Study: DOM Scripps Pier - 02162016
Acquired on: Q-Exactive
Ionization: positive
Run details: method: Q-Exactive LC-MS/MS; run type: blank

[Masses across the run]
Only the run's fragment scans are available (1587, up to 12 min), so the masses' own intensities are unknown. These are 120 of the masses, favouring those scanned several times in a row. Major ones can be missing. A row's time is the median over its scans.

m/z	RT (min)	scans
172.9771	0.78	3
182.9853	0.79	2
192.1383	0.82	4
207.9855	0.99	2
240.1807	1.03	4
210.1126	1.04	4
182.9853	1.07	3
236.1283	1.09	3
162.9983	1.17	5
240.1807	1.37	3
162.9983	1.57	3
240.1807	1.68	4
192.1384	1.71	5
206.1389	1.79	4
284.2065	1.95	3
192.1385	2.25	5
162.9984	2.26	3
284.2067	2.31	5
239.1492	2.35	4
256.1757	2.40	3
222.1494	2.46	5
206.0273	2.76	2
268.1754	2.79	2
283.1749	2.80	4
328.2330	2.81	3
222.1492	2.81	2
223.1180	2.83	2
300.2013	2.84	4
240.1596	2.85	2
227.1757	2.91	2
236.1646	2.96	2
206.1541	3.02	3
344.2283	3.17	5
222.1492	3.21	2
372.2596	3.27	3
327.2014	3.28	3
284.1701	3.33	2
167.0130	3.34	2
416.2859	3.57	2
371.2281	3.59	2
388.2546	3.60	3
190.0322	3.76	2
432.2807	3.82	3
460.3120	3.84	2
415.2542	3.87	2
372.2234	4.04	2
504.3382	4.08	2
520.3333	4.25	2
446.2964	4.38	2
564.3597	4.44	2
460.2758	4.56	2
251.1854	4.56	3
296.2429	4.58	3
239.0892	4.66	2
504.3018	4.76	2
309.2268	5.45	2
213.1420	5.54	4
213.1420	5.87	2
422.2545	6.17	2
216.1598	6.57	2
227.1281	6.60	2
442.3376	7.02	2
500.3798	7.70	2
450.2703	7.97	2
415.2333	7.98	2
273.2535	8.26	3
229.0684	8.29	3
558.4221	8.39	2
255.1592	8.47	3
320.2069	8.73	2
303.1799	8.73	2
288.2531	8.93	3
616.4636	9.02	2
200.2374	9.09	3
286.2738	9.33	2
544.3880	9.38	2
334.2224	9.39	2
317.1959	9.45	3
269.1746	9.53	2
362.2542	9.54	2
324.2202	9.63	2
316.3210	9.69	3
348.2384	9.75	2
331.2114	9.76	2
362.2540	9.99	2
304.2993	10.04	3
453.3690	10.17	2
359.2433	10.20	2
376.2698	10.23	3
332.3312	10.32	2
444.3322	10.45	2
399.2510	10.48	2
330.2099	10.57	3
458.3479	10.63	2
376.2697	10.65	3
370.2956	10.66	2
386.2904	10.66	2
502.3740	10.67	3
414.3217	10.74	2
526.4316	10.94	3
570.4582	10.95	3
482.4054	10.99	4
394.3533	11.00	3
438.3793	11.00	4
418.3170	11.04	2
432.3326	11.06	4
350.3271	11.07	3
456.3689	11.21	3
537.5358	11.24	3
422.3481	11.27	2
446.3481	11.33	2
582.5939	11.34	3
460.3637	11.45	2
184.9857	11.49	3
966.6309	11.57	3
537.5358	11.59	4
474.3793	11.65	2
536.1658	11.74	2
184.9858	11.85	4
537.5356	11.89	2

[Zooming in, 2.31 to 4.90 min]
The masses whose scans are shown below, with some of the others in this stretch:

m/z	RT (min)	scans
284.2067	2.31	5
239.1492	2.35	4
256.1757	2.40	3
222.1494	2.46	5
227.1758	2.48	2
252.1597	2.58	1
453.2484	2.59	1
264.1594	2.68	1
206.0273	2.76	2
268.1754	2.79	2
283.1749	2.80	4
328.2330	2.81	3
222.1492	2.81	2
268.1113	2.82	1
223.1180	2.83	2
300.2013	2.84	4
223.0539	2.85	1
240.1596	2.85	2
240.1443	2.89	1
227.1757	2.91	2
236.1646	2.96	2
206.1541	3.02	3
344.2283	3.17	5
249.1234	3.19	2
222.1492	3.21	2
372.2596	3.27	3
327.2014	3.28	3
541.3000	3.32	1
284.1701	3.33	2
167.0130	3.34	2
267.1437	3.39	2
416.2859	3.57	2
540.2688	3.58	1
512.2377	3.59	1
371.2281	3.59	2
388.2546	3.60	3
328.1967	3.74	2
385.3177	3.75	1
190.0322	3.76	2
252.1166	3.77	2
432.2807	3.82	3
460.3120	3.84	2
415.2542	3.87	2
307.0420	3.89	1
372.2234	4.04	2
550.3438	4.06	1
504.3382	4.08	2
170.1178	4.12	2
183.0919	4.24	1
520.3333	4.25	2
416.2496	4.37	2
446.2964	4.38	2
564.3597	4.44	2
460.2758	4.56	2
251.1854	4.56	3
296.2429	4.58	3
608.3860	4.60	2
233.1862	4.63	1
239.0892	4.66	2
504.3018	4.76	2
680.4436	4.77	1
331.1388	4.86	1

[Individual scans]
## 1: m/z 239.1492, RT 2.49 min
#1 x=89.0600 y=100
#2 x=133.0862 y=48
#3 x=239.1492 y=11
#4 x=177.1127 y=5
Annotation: The ion is C10H23O6+. May be an in-source fragment.

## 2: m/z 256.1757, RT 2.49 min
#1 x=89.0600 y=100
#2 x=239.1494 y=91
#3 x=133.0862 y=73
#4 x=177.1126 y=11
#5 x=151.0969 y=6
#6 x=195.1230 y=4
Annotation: Best structure, with high confidence: pentaethylene glycol, OCCOCCOCCOCCOCCO (C10H22O6, [M+NH4]+).
Chance of each structure for C10H22O6 [M+NH4]+:
- pentaethylene glycol, OCCOCCOCCOCCOCCO (0.91)
- not listed (0.09)

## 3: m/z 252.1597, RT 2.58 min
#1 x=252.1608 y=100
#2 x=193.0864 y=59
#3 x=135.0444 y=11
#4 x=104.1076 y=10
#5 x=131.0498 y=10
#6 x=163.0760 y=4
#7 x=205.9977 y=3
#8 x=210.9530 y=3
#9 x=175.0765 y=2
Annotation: C14H22NO3+; most likely C14H22NO3 as [M]+. No structure assigned.
Chance of each structure for C14H22NO3 [M]+:
- C[N+](C)(C)CCOC(=O)C(CO)c1ccccc1 (0.09)
- C[N+](C)(C)CCOC(=O)C(O)Cc1ccccc1 (in silico) (0.03)
- not listed (0.88)

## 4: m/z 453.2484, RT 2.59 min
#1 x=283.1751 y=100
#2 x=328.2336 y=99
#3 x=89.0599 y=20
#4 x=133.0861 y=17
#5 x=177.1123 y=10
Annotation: By mass alone: 133.0861 C6H13O3+, 89.0599 C4H9O2+. Commonly read as 133.0861 (polyethylene glycol unit), 89.0599 (polyethylene glycol unit), though other structures fit.

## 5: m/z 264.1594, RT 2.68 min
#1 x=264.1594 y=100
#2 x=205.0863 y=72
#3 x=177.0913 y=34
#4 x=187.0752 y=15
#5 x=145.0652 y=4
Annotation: The ion is C15H22NO3+.

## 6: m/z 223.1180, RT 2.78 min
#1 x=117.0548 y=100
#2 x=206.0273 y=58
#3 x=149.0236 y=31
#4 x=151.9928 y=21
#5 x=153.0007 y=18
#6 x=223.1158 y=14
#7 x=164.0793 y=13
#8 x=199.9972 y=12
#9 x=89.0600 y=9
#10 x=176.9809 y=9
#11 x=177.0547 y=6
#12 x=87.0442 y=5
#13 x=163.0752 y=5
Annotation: The ion is C9H19O6+. A better scan would help confirm this. Some main peaks are unassigned, so the spectrum may be mixed.

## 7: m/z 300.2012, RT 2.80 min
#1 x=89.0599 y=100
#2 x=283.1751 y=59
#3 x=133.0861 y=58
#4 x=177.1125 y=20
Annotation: Best structure, with high confidence: Hexaethylene glycol, OCCOCCOCCOCCOCCOCCO (C12H26O7, [M+NH4]+). Class: Organooxygen compounds.
Chance of each structure for C12H26O7 [M+NH4]+:
- Hexaethylene glycol, OCCOCCOCCOCCOCCOCCO (0.95)
- not listed (0.05)

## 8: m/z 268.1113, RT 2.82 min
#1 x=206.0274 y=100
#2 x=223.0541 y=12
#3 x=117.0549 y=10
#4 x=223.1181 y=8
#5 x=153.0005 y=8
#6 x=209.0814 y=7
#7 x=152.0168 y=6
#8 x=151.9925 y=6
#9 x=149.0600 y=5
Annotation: Precursor loses C2H7N to 223.0541.

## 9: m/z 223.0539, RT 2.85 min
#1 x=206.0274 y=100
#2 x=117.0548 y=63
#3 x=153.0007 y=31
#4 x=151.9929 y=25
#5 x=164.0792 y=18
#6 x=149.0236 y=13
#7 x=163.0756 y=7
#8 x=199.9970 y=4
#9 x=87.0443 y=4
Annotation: C10H11N2O2S+; most likely C10H10N2O2S as [M+H]+. No structure assigned.

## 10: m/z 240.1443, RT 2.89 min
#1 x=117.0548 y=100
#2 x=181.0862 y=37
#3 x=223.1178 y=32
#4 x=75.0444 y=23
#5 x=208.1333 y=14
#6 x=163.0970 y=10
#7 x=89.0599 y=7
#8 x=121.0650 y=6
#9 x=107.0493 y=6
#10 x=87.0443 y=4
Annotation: Tentatively methyl 2-[2-[2-(2-hydroxyethoxy)ethoxy]ethoxy]acetate, COC(=O)COCCOCCOCCO or a related isomer (C9H18O6, [M+NH4]+). Class: Carboxylic acids and derivatives.
Chance of each structure for C9H18O6 [M+NH4]+:
- methyl 2-[2-[2-(2-hydroxyethoxy)ethoxy]ethoxy]acetate, COC(=O)COCCOCCOCCO (0.44)
- 2-[2-(2-hydroxyethoxy)ethoxy]ethyl 2-methoxyacetate, COCC(=O)OCCOCCOCCO (0.04)
- not listed (0.52)

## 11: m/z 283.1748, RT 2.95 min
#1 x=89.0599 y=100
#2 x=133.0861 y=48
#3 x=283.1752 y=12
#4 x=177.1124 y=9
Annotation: Appears at about the same time as scan 7, and together they fit one molecule, C12H26O7, as [M+NH4]+ there and [M+H]+ here. Hexaethylene glycol, C12H26O7, [M+H]+, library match (level 2). SMILES OCCOCCOCCOCCOCCOCCO

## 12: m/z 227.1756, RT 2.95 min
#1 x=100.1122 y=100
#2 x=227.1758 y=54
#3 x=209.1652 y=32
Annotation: The ion is C12H23N2O2+.

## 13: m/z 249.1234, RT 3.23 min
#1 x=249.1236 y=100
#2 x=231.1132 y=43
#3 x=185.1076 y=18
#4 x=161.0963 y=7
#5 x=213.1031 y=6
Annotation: C13H17N2O3+; most likely C13H16N2O3 as [M+H]+. No structure assigned.
Chance of each structure for C13H16N2O3 [M+H]+:
- 3-butyl-2-oxo-3,4-dihydro-1H-quinoxaline-5-carboxylic acid, CCCCC1Nc2c(cccc2C(=O)O)NC1=O (0.13)
- CC(C)CC1Nc2cccc(C(=O)O)c2NC1=O (0.04)
- not listed (0.83)

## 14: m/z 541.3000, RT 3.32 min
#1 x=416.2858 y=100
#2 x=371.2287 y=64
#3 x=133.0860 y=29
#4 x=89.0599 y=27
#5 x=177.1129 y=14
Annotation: By mass alone: 133.0860 C6H13O3+, 89.0599 C4H9O2+. Commonly read as 133.0860 (polyethylene glycol unit), 89.0599 (polyethylene glycol unit), though other structures fit.

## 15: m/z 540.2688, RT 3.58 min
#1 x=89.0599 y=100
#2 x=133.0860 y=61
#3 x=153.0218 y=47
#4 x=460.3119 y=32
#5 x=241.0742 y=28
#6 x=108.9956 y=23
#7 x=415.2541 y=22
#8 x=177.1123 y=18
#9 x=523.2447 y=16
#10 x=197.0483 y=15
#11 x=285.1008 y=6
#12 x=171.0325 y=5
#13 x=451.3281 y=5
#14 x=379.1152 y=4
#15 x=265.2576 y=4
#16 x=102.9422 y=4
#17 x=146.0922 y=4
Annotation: Precursor loses SO3 to 460.3119. By mass alone: 133.0860 C6H13O3+, 89.0599 C4H9O2+. Commonly read as 133.0860 (polyethylene glycol unit), 89.0599 (polyethylene glycol unit), though other structures fit.

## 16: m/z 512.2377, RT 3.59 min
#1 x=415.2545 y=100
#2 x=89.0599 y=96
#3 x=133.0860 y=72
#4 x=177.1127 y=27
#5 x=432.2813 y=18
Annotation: [M+NH4]+ of C18H38O13S, probably O=S(=O)(O)OCCOCCOCCOCCOCCOCCOCCOCCOCCO.
Chance of each structure for C18H38O13S [M+NH4]+:
- O=S(=O)(O)OCCOCCOCCOCCOCCOCCOCCOCCOCCO (0.72)
- not listed (0.28)

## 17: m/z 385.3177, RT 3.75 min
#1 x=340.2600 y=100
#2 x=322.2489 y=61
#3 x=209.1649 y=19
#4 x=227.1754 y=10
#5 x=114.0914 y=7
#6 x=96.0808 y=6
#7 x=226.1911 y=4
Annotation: Candidate ion formulas, none certain: C20H41N4O3+ 0.77. The first would be C20H40N4O3 as [M+H]+. Precursor loses C2H7N to 340.2600. By mass alone: 114.0914 C6H12NO+, 96.0808 C6H10N+.

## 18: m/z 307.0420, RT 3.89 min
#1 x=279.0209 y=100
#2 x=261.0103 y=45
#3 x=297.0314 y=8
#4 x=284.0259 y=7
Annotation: Reads as metal adduct ion.

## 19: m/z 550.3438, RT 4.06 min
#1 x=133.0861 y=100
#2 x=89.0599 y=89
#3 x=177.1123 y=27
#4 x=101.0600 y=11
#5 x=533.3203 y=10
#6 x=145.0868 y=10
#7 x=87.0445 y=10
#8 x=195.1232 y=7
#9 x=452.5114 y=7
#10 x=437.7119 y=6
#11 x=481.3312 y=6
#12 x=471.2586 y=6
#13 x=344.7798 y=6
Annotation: Tentatively OCCOCCOCCOCC(COCCOCCO)(COCCOCCO)COCCOCCO or a related isomer (C23H48O13, [M+NH4]+).

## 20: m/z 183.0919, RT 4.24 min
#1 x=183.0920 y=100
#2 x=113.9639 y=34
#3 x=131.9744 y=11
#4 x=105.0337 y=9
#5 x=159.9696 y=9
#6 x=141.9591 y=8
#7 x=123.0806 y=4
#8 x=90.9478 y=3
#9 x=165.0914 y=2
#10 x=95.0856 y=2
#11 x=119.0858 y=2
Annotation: By mass alone: 119.0858 C9H11+, 95.0856 C7H11+.

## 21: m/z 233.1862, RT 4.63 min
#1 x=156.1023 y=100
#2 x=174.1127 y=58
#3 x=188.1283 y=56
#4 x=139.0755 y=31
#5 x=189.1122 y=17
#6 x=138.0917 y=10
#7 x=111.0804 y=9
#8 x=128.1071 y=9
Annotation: C11H25N2O3+; most likely C11H21NO3 as [M+NH4]+. No structure assigned.

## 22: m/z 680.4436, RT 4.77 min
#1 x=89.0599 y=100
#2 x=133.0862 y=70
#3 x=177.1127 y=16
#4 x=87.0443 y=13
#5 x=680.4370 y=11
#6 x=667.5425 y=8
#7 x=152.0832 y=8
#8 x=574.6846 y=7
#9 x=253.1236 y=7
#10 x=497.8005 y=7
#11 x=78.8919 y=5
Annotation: C30H66NO15+; most likely C30H62O15 as [M+NH4]+. No structure assigned. Class: Organooxygen compounds.
Chance of each structure for C30H62O15 [M+NH4]+:
- CCOCCOCCOCCOCCOCCOCCOCCOCCOCCOCCOCCOCCOCCOCCO (0.43)
- OCCOCCOCCOCCOCCOCCOCCCCOCCOCCOCCOCCOCCOCCOCCO (0.17)
- not listed (0.40)

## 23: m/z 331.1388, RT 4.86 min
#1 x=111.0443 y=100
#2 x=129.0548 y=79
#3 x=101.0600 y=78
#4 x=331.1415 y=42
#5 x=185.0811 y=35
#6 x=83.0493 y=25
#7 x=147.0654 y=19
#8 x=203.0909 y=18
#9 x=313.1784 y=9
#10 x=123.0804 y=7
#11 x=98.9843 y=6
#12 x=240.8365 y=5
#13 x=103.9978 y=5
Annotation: Best ion formula, uncertain: C15H23O8+.

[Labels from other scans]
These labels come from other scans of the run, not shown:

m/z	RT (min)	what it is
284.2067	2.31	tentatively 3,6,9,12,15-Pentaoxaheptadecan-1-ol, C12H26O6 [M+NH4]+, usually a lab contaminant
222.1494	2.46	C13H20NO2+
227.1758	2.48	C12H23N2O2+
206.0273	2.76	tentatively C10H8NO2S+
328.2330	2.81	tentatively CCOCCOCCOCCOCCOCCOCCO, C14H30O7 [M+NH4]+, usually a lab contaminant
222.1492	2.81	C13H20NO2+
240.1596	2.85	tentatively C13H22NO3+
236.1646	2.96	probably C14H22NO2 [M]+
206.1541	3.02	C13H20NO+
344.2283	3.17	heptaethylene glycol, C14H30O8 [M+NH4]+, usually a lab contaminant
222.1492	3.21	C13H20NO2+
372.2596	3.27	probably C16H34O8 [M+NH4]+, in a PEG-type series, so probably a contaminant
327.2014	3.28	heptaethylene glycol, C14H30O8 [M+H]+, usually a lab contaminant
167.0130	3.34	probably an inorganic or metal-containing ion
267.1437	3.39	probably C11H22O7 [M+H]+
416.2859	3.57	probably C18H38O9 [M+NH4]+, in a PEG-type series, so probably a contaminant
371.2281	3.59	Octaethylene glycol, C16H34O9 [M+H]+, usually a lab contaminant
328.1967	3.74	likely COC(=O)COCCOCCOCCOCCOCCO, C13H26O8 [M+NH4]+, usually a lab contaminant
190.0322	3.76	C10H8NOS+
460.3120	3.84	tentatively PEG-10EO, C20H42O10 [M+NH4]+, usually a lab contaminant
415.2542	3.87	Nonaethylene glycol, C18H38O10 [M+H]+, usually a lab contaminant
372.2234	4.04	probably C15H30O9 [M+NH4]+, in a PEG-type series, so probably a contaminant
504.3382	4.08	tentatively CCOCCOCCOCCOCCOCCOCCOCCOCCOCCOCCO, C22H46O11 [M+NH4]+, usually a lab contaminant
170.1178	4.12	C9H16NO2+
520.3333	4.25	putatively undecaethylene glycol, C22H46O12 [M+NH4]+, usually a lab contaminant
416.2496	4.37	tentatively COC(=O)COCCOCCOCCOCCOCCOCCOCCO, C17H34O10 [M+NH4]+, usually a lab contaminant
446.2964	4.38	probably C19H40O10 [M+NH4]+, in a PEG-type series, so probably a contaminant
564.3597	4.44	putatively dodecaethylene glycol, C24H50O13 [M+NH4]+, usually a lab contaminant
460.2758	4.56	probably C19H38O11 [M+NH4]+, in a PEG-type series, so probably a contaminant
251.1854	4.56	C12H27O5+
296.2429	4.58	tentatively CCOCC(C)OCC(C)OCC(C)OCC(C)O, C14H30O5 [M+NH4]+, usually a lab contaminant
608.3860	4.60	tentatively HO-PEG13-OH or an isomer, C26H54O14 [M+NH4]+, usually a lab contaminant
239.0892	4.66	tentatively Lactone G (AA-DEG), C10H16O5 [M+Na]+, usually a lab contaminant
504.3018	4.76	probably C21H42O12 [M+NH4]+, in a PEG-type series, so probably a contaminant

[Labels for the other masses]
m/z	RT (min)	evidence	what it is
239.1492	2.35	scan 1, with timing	probably [M+H]+ of the molecule that gives 256.1757 (pentaethylene glycol), usually a lab contaminant
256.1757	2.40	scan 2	pentaethylene glycol, C10H22O6 [M+NH4]+, usually a lab contaminant
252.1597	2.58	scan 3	probably C14H22NO3 [M]+
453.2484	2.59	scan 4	unknown
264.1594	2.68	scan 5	C15H22NO3+
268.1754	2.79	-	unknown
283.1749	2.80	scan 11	putatively Hexaethylene glycol, C12H26O7 [M+H]+, usually a lab contaminant
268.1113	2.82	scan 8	unknown
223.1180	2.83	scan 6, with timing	probably [M+H]+ of the molecule that gives 240.1443 (C9H18O6), usually a lab contaminant
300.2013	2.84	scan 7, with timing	probably [M+NH4]+ of the molecule that gives 283.1749 (putatively Hexaethylene glycol), usually a lab contaminant
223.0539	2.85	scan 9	probably C10H10N2O2S [M+H]+
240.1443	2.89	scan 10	tentatively methyl 2-[2-[2-(2-hydroxyethoxy)ethoxy]ethoxy]acetate or an isomer, C9H18O6 [M+NH4]+, usually a lab contaminant
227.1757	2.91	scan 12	C12H23N2O2+
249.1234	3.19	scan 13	probably C13H16N2O3 [M+H]+
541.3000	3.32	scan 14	unknown
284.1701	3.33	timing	probably [M+NH4]+ of the molecule that gives 267.1437 (C11H22O7)
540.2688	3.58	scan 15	unknown
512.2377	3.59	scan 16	likely O=S(=O)(O)OCCOCCOCCOCCOCCOCCOCCOCCOCCO, C18H38O13S [M+NH4]+, usually a lab contaminant
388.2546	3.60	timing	probably [M+NH4]+ of the molecule that gives 371.2281 (Octaethylene glycol), usually a lab contaminant
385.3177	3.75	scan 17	unknown
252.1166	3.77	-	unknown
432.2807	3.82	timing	probably [M+NH4]+ of the molecule that gives 415.2542 (Nonaethylene glycol), usually a lab contaminant
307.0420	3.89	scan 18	probably a metal adduct ion
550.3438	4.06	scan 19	tentatively OCCOCCOCCOCC(COCCOCCO)(COCCOCCO)COCCOCCO or an isomer, C23H48O13 [M+NH4]+, usually a lab contaminant
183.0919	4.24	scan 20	unknown
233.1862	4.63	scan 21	probably C11H21NO3 [M+NH4]+
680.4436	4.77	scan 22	probably C30H62O15 [M+NH4]+
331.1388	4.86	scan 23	tentatively C15H23O8+

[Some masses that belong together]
- At 2.40 min, 2 masses probably come from one molecule, pentaethylene glycol (C10H22O6), usually a lab contaminant: 256.1757 [M+NH4]+ and 239.1492 [M+H]+.
- At 2.80 min, 2 masses probably come from one molecule, putatively Hexaethylene glycol (C12H26O7), usually a lab contaminant: 283.1749 [M+H]+ and 300.2013 [M+NH4]+.
- At 2.89 min, 2 masses probably come from one molecule, tentatively methyl 2-[2-[2-(2-hydroxyethoxy)ethoxy]ethoxy]acetate or an isomer (C9H18O6), usually a lab contaminant: 240.1443 [M+NH4]+ and 223.1180 [M+H]+.
- At 3.39 min, 2 masses probably come from one molecule, C11H22O7: 267.1437 [M+H]+ and 284.1701 [M+NH4]+.
- At 3.59 min, 2 masses probably come from one molecule, Octaethylene glycol (C16H34O9), usually a lab contaminant: 371.2281 [M+H]+ and 388.2546 [M+NH4]+.
- At 3.87 min, 2 masses probably come from one molecule, Nonaethylene glycol (C18H38O10), usually a lab contaminant: 415.2542 [M+H]+ and 432.2807 [M+NH4]+.